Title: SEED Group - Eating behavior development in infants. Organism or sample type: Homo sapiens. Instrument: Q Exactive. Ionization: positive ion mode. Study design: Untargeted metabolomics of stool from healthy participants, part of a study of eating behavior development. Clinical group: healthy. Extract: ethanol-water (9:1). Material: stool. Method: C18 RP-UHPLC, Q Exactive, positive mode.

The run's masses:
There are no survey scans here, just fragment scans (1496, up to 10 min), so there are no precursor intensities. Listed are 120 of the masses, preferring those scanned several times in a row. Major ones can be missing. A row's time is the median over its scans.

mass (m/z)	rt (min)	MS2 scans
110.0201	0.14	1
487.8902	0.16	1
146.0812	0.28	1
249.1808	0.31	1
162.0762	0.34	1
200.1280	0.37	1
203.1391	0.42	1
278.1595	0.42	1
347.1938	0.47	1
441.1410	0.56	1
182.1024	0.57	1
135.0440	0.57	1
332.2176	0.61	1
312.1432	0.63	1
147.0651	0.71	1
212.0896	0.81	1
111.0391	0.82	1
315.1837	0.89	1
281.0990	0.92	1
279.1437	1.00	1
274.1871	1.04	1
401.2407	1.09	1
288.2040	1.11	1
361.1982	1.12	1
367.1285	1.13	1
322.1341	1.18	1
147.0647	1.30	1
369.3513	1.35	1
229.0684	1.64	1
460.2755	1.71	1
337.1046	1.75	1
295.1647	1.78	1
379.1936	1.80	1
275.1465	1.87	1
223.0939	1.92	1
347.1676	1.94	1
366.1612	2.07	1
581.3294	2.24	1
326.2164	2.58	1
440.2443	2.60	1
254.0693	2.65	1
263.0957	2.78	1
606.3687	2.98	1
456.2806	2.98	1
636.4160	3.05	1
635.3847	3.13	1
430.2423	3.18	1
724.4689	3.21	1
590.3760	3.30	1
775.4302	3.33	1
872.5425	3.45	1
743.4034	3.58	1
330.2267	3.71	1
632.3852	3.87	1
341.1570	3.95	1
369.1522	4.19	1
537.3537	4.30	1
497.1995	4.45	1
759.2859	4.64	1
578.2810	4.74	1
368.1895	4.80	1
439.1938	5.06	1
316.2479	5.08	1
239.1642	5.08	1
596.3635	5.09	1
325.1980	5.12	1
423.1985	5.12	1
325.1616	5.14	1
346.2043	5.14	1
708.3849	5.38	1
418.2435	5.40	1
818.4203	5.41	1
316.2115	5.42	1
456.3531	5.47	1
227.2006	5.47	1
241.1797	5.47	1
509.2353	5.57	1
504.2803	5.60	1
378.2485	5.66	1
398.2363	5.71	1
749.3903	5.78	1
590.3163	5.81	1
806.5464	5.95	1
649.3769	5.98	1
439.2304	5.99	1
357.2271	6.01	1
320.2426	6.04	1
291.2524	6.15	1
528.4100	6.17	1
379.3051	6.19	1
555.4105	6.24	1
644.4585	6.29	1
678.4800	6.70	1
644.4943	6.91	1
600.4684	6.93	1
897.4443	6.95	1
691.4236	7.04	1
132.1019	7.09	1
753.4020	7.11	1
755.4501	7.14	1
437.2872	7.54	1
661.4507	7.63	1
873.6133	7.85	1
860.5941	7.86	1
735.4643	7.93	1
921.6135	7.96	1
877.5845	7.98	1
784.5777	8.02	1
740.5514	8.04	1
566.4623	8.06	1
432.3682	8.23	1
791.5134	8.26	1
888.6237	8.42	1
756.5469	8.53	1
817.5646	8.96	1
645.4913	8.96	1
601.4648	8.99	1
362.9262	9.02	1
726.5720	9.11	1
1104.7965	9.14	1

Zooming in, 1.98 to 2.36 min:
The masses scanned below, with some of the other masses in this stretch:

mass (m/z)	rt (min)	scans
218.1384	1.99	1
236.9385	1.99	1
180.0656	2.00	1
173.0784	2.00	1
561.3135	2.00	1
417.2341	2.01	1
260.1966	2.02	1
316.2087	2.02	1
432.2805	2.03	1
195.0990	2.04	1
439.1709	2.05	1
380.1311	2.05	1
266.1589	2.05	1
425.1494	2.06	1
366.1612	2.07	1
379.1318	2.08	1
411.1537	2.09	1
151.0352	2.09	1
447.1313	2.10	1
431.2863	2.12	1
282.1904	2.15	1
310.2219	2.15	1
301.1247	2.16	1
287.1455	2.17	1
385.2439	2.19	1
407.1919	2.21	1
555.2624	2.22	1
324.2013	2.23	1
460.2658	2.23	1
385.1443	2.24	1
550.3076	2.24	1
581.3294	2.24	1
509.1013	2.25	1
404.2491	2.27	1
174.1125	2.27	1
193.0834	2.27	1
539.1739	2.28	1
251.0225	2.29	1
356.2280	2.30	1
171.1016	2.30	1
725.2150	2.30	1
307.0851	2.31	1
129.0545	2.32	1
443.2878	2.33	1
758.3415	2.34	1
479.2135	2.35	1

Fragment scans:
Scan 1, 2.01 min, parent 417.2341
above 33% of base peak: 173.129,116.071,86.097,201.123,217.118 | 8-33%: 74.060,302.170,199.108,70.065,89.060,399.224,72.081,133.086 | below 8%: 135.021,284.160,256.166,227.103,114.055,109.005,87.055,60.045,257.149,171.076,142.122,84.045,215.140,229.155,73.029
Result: Ion C18H33N4O7+, likely [M+H]+ of C18H32N4O7; structure open. (p = 0.99).
Assigned peaks: m/z 60.045 C2H6NO+; m/z 70.065 C4H8N+; m/z 72.081 C4H10N+; m/z 74.060 C3H8NO+; m/z 84.045 C4H6NO+; m/z 86.097 C5H12N+; m/z 87.055 C3H7N2O+; m/z 89.060 C4H9O2+; m/z 114.055 C5H8NO2+; m/z 116.071 C5H10NO2+; m/z 142.122 C8H16NO+; m/z 171.076 C7H11N2O3+; m/z 173.129 C8H17N2O2+; m/z 199.108 C9H15N2O3+; m/z 201.123 C9H17N2O3+; m/z 215.140 C10H19N2O3+; m/z 217.118 C9H17N2O4+; m/z 227.103 C10H15N2O4+; m/z 256.166 C12H22N3O3+; m/z 257.149 C12H21N2O4+; m/z 284.160 C13H22N3O4+; m/z 302.170 C13H24N3O5+; m/z 399.224 C18H31N4O6+ loss of H2O

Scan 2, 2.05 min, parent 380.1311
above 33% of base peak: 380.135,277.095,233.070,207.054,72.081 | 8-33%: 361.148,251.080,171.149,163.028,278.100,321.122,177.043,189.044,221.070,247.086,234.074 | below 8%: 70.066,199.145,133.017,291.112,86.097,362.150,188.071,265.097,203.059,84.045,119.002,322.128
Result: By mass alone: 171.149 C9H19N2O+, 86.097 C5H12N+, 84.045 C4H6NO+, 72.081 C4H10N+, 70.066 C4H8N+.

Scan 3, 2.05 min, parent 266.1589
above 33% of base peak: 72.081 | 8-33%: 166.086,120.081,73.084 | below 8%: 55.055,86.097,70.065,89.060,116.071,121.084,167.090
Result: By mass alone: 120.081 C8H10N+, 86.097 C5H12N+, 72.081 C4H10N+, 55.055 C4H7+. Ranked ion formulas (unconfirmed): C11H24NO6+ 0.16.

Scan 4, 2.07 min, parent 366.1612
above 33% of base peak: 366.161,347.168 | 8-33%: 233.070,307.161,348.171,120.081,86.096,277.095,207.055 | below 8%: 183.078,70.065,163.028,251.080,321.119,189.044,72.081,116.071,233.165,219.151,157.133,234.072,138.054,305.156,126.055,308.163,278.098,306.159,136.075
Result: By mass alone: 126.055 C6H8NO2+, 120.081 C8H10N+, 116.071 C5H10NO2+, 86.096 C5H12N+, 72.081 C4H10N+, 70.065 C4H8N+. Commonly read as 120.081 (phenylalanine immonium), 86.096 (leucine or isoleucine immonium), 70.065 (proline immonium), though other structures fit.

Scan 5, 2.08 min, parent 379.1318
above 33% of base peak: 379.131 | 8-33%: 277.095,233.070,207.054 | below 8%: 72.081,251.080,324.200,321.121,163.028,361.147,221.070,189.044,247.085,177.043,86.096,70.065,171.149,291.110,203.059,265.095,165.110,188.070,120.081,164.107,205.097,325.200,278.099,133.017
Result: By mass alone: 171.149 C9H19N2O+, 120.081 C8H10N+, 86.096 C5H12N+, 72.081 C4H10N+, 70.065 C4H8N+.

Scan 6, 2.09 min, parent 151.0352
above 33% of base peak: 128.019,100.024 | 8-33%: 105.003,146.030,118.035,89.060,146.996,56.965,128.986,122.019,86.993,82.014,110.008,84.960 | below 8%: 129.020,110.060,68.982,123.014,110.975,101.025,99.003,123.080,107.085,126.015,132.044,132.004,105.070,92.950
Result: Probably not a sample metabolite as such: magnesium adduct ion, MgC5H7N2O2+. A better scan would help confirm this. (p = 0.77)

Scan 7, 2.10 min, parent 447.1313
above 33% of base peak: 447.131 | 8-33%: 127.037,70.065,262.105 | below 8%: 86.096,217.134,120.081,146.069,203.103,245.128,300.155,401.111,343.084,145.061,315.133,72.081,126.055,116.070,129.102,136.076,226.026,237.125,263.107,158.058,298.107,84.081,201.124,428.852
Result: Ion C18H24N4NaO6S+, likely [M+Na]+ of C18H24N4O6S; structure open. Another ion of the same compound would help confirm this. (p = 0.80).
Assigned peaks: m/z 70.065 C4H8N+; m/z 72.081 C4H10N+; m/z 86.096 C5H12N+; m/z 116.070 C5H10NO2+; m/z 120.081 C8H10N+; m/z 126.055 C6H8NO2+; m/z 127.037 C4H8NaO3+; m/z 129.102 C6H13N2O+; m/z 136.076 C8H10NO+; m/z 145.061 C5H9N2O3+; m/z 146.069 C6H9N3Na+; m/z 158.058 C8H9NNaO+; m/z 203.103 C8H15N2O4+; m/z 217.134 C13H17N2O+; m/z 237.125 C15H18NaO+; m/z 245.128 C14H17N2O2+; m/z 262.105 C12H17NNaO4+; m/z 300.155 C13H22N3O5+; m/z 315.133 C17H19N2O4+; m/z 343.084 C14H16N4NaO3S+; m/z 447.131 C18H24N4NaO6S+ precursor

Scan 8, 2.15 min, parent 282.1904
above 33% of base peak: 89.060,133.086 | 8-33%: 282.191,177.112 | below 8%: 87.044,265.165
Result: Likely 18-Crown-6, C1COCCOCCOCCOCCOCCO1 (C12H24O6, [M+NH4]+). (p = 0.79). Likely class: Organooxygen compounds.
Possible structures for C12H24O6 [M+NH4]+ (probability): 18-Crown-6, C1COCCOCCOCCOCCOCCO1, p=79%; not listed, p=21%
Assigned peaks: m/z 89.060 C4H9O2+; m/z 177.112 C8H17O4+; m/z 282.191 C12H28NO6+ precursor

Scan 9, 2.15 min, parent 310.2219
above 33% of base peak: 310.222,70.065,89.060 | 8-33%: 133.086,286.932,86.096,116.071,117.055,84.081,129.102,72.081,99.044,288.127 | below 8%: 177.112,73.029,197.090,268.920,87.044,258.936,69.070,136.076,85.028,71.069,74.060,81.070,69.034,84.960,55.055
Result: Ion formula probably C14H32NO6+. A better scan would help confirm this. (p = 0.75).
Assigned peaks: m/z 70.065 C4H8N+; m/z 72.081 C4H10N+; m/z 73.029 C3H5O2+; m/z 84.081 C5H10N+; m/z 86.096 C5H12N+; m/z 87.044 C4H7O2+; m/z 89.060 C4H9O2+; m/z 99.044 C5H7O2+; m/z 116.071 C5H10NO2+; m/z 117.055 C5H9O3+; m/z 177.112 C8H17O4+; m/z 310.222 C14H32NO6+ precursor

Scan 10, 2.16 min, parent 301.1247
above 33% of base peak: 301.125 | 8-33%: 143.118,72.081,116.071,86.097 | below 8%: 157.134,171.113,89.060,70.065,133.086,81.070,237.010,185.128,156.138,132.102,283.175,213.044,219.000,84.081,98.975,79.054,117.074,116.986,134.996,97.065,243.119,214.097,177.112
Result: By mass alone: 89.060 C4H9O2+, 86.097 C5H12N+, 84.081 C5H10N+, 81.070 C6H9+, 79.054 C6H7+, 72.081 C4H10N+, 70.065 C4H8N+. Commonly read as 89.060 (polyethylene glycol unit), 86.097 (leucine or isoleucine immonium), 70.065 (proline immonium), though other structures fit. Ranked ion formulas (unconfirmed): C9H21N2O9+ 0.10.

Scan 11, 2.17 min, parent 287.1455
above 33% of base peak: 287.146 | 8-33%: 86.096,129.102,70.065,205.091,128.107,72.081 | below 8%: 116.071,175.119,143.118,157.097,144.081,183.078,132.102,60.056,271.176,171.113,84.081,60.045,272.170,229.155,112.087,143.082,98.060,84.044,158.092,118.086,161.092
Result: Appears at about the same time as scan 8, and the two masses fit one molecule, C12H24O6, as [M+NH4]+ there and [M+Na]+ here. From this scan alone: By mass alone: 158.092 C6H12N3O2+, 118.086 C5H12NO2+, 112.087 C5H10N3+, 86.096 C5H12N+, 84.081 C5H10N+, 84.044 C4H6NO+, 72.081 C4H10N+, 70.065 C4H8N+, 60.045 C2H6NO+. Commonly read as 86.096 (leucine or isoleucine immonium), 70.065 (proline immonium), though other structures fit.

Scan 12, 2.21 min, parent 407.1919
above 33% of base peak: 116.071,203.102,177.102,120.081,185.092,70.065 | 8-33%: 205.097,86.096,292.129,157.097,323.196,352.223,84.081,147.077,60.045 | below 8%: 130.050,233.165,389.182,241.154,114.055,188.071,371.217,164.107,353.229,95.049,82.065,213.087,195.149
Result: Ranked ion formulas (unconfirmed): C19H27N4O6+ 0.70. Top candidate: [M+H]+ of C19H26N4O6. If C19H27N4O6+: peaks explained: 389.182 C19H25N4O5+, 323.196 C17H27N2O4+, 292.129 C14H18N3O4+, 241.154 C12H21N2O3+, 233.165 C14H21N2O+, 205.097 C11H13N2O2+, 203.102 C8H15N2O4+, 188.071 C11H10NO2+, 185.092 C8H13N2O3+, 177.102 C10H13N2O+, 164.107 C10H14NO+, 157.097 C7H13N2O2+, 147.077 C5H11N2O3+, 130.050 C5H8NO3+, 120.081 C8H10N+, 116.071 C5H10NO2+, 114.055 C5H8NO2+, 86.096 C5H12N+, 84.081 C5H10N+, 70.065 C4H8N+, 60.045 C2H6NO+.

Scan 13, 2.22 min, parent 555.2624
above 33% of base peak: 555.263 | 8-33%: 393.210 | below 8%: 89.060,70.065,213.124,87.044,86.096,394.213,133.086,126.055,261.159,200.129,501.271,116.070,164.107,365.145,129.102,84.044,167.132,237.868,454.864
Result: Mass differences fit C6H10O5 to 393.210. By mass alone: 89.060 C4H9O2+, 87.044 C4H7O2+, 86.096 C5H12N+, 70.065 C4H8N+.

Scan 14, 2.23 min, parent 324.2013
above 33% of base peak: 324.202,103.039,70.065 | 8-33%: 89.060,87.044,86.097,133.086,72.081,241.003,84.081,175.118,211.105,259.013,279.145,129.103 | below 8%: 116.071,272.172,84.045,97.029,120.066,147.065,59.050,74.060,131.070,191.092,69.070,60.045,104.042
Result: Ion formula probably C14H30NO7+. Another ion of the same compound would help confirm this. (p = 0.81).
Assigned peaks: m/z 59.050 C3H7O+; m/z 60.045 C2H6NO+; m/z 69.070 C5H9+; m/z 70.065 C4H8N+; m/z 72.081 C4H10N+; m/z 74.060 C3H8NO+; m/z 84.045 C4H6NO+; m/z 84.081 C5H10N+; m/z 86.097 C5H12N+; m/z 87.044 C4H7O2+; m/z 89.060 C4H9O2+; m/z 97.029 C5H5O2+; m/z 103.039 C4H7O3+; m/z 116.071 C5H10NO2+; m/z 120.066 C4H10NO3+; m/z 131.070 C6H11O3+; m/z 147.065 C6H11O4+; m/z 191.092 C8H15O5+; m/z 279.145 C12H23O7+ loss of C2H7N; m/z 324.202 C14H30NO7+ precursor

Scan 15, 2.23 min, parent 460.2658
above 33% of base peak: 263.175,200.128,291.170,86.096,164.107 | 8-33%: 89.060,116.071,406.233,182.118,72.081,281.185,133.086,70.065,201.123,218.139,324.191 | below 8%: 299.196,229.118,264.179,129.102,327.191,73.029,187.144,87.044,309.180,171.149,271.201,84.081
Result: By mass alone: 164.107 C10H14NO+, 129.102 C6H13N2O+, 116.071 C5H10NO2+, 89.060 C4H9O2+, 87.044 C4H7O2+, 86.096 C5H12N+, 73.029 C3H5O2+, 72.081 C4H10N+, 70.065 C4H8N+. Commonly read as 89.060 (polyethylene glycol unit), 86.096 (leucine or isoleucine immonium), though other structures fit. Ranked ion formulas (unconfirmed): C21H38N3O8+ 0.34.

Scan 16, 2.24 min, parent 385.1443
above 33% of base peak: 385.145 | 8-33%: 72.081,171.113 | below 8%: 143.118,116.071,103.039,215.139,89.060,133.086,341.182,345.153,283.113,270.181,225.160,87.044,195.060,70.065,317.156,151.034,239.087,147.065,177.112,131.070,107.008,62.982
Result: By mass alone: 171.113 C8H15N2O2+, 143.118 C7H15N2O+, 116.071 C5H10NO2+, 103.039 C4H7O3+, 89.060 C4H9O2+, 87.044 C4H7O2+, 72.081 C4H10N+, 70.065 C4H8N+. Commonly read as 89.060 (polyethylene glycol unit), though other structures fit. Ranked ion formulas (unconfirmed): C13H25N2O11+ 0.15.

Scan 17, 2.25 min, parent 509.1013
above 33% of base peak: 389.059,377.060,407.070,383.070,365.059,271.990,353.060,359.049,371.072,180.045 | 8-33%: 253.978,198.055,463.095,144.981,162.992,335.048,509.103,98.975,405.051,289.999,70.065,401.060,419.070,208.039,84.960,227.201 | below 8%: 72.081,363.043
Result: Mass differences fit CH2O2 to 463.095, C5H8O4 to 377.060. By mass alone: 72.081 C4H10N+, 70.065 C4H8N+.

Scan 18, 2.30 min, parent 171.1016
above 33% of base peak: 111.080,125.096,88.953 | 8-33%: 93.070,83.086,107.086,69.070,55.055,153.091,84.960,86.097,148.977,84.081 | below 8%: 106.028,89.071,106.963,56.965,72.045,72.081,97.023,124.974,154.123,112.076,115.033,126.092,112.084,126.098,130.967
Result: Mass differences fit H2O to 153.091, CH2O2 to 125.096, C2H4O2 to 111.080, CH2O2 + H2O to 107.086. By mass alone: 125.096 C8H13O+, 111.080 C7H11O+, 107.086 C8H11+, 93.070 C7H9+, 83.086 C6H11+, 69.070 C5H9+, 55.055 C4H7+.

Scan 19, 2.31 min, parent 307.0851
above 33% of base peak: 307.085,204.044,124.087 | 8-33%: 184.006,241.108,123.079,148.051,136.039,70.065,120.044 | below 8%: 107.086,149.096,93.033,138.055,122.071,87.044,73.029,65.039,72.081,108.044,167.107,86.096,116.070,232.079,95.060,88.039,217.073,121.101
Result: Likely Cc1cc(C)nc(NS(=O)(=O)c2ccc(NC=O)cc2)n1 (C13H14N4O3S, [M+H]+). (p = 0.71). Likely class: Benzene and substituted derivatives.
Possible structures for C13H14N4O3S [M+H]+ (probability): Cc1cc(C)nc(NS(=O)(=O)c2ccc(NC=O)cc2)n1, p=71%; not listed, p=29%
Assigned peaks: m/z 65.039 C5H5+; m/z 70.065 C4H8N+; m/z 72.081 C4H10N+; m/z 73.029 C3H5O2+; m/z 87.044 C4H7O2+; m/z 93.033 C6H5O+; m/z 107.086 C8H11+; m/z 108.044 C6H6NO+; m/z 116.070 C5H10NO2+; m/z 120.044 C7H6NO+ (*c1ccc(NC=O)cc1); m/z 122.071 C6H8N3+ (*Nc1nc(C)cc(C)n1); m/z 123.079 C6H9N3+•; m/z 124.087 C6H10N3+ (*Nc1nc(C)cc(C)n1); m/z 136.039 C7H6NO2+; m/z 138.055 C7H8NO2+; m/z 148.051 C7H6N3O+; m/z 149.096 C10H13O+; m/z 184.006 C7H6NO3S+ (*S(=O)(=O)c1ccc(NC=O)cc1); m/z 204.044 C6H10N3O3S+; m/z 241.108 C13H13N4O+ loss of H2O2S; m/z 307.085 C13H15N4O3S+ precursor

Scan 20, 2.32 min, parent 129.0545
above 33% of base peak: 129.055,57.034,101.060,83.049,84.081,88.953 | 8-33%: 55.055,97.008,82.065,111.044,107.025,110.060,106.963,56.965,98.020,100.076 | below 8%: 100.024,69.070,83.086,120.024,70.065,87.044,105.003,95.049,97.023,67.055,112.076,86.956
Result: Mass differences fit H2O to 111.044, CO to 101.060, CH2O2 to 83.049, C2H2O3 to 55.055. By mass alone: 111.044 C6H7O2+, 101.060 C5H9O2+, 95.049 C6H7O+, 87.044 C4H7O2+, 83.049 C5H7O+, 69.070 C5H9+, 67.055 C5H7+, 57.034 C3H5O+, 55.055 C4H7+.

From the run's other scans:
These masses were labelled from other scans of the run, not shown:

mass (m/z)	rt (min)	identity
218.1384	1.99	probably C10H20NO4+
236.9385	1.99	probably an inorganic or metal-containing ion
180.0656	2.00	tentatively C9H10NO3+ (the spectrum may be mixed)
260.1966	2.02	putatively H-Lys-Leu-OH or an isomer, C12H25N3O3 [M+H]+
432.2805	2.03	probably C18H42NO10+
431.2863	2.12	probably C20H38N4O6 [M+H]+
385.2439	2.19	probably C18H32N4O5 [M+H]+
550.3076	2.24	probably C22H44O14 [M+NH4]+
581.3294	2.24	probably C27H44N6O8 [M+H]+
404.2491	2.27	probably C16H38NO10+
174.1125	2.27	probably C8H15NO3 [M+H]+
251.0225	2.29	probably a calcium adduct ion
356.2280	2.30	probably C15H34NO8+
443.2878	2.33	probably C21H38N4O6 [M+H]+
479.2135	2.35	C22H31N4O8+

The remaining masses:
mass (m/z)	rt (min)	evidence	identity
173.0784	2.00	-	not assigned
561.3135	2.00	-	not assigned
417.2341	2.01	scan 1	probably C18H32N4O7 [M+H]+
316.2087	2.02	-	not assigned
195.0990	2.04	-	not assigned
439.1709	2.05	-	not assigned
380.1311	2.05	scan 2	not assigned
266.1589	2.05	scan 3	not assigned
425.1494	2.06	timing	probably [M+H]+ of the molecule that gives 447.1313 (C18H24N4O6S)
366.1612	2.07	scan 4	not assigned
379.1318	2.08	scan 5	not assigned
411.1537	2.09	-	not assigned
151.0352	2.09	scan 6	probably a magnesium adduct ion
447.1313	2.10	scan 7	probably C18H24N4O6S [M+Na]+
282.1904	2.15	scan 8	likely 18-Crown-6, C12H24O6 [M+NH4]+, usually a lab contaminant
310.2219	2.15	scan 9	tentatively C14H32NO6+
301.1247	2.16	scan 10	not assigned
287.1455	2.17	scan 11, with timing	probably [M+Na]+ of the molecule that gives 282.1904 (likely 18-Crown-6), usually a lab contaminant
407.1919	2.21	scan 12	not assigned
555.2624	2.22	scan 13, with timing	probably [M+Na]+ of the molecule that gives 550.3076 (C22H44O14)
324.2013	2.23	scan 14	tentatively C14H30NO7+
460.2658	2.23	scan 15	not assigned
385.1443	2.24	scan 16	not assigned
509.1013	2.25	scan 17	not assigned
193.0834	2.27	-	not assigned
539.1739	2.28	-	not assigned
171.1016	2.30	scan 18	not assigned
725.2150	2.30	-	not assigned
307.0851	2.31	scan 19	likely Cc1cc(C)nc(NS(=O)(=O)c2ccc(NC=O)cc2)n1, C13H14N4O3S [M+H]+
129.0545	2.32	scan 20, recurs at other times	not assigned (perhaps background, or a peak's tail)
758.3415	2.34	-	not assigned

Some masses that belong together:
- At 2.10 min, 2 masses probably come from one molecule, C18H24N4O6S: 447.1313 [M+Na]+ and 425.1494 [M+H]+.
- At 2.15 min, 2 masses probably come from one molecule, likely 18-Crown-6 (C12H24O6), usually a lab contaminant: 282.1904 [M+NH4]+ and 287.1455 [M+Na]+.
- At 2.24 min, 2 masses probably come from one molecule, C22H44O14: 550.3076 [M+NH4]+ and 555.2624 [M+Na]+.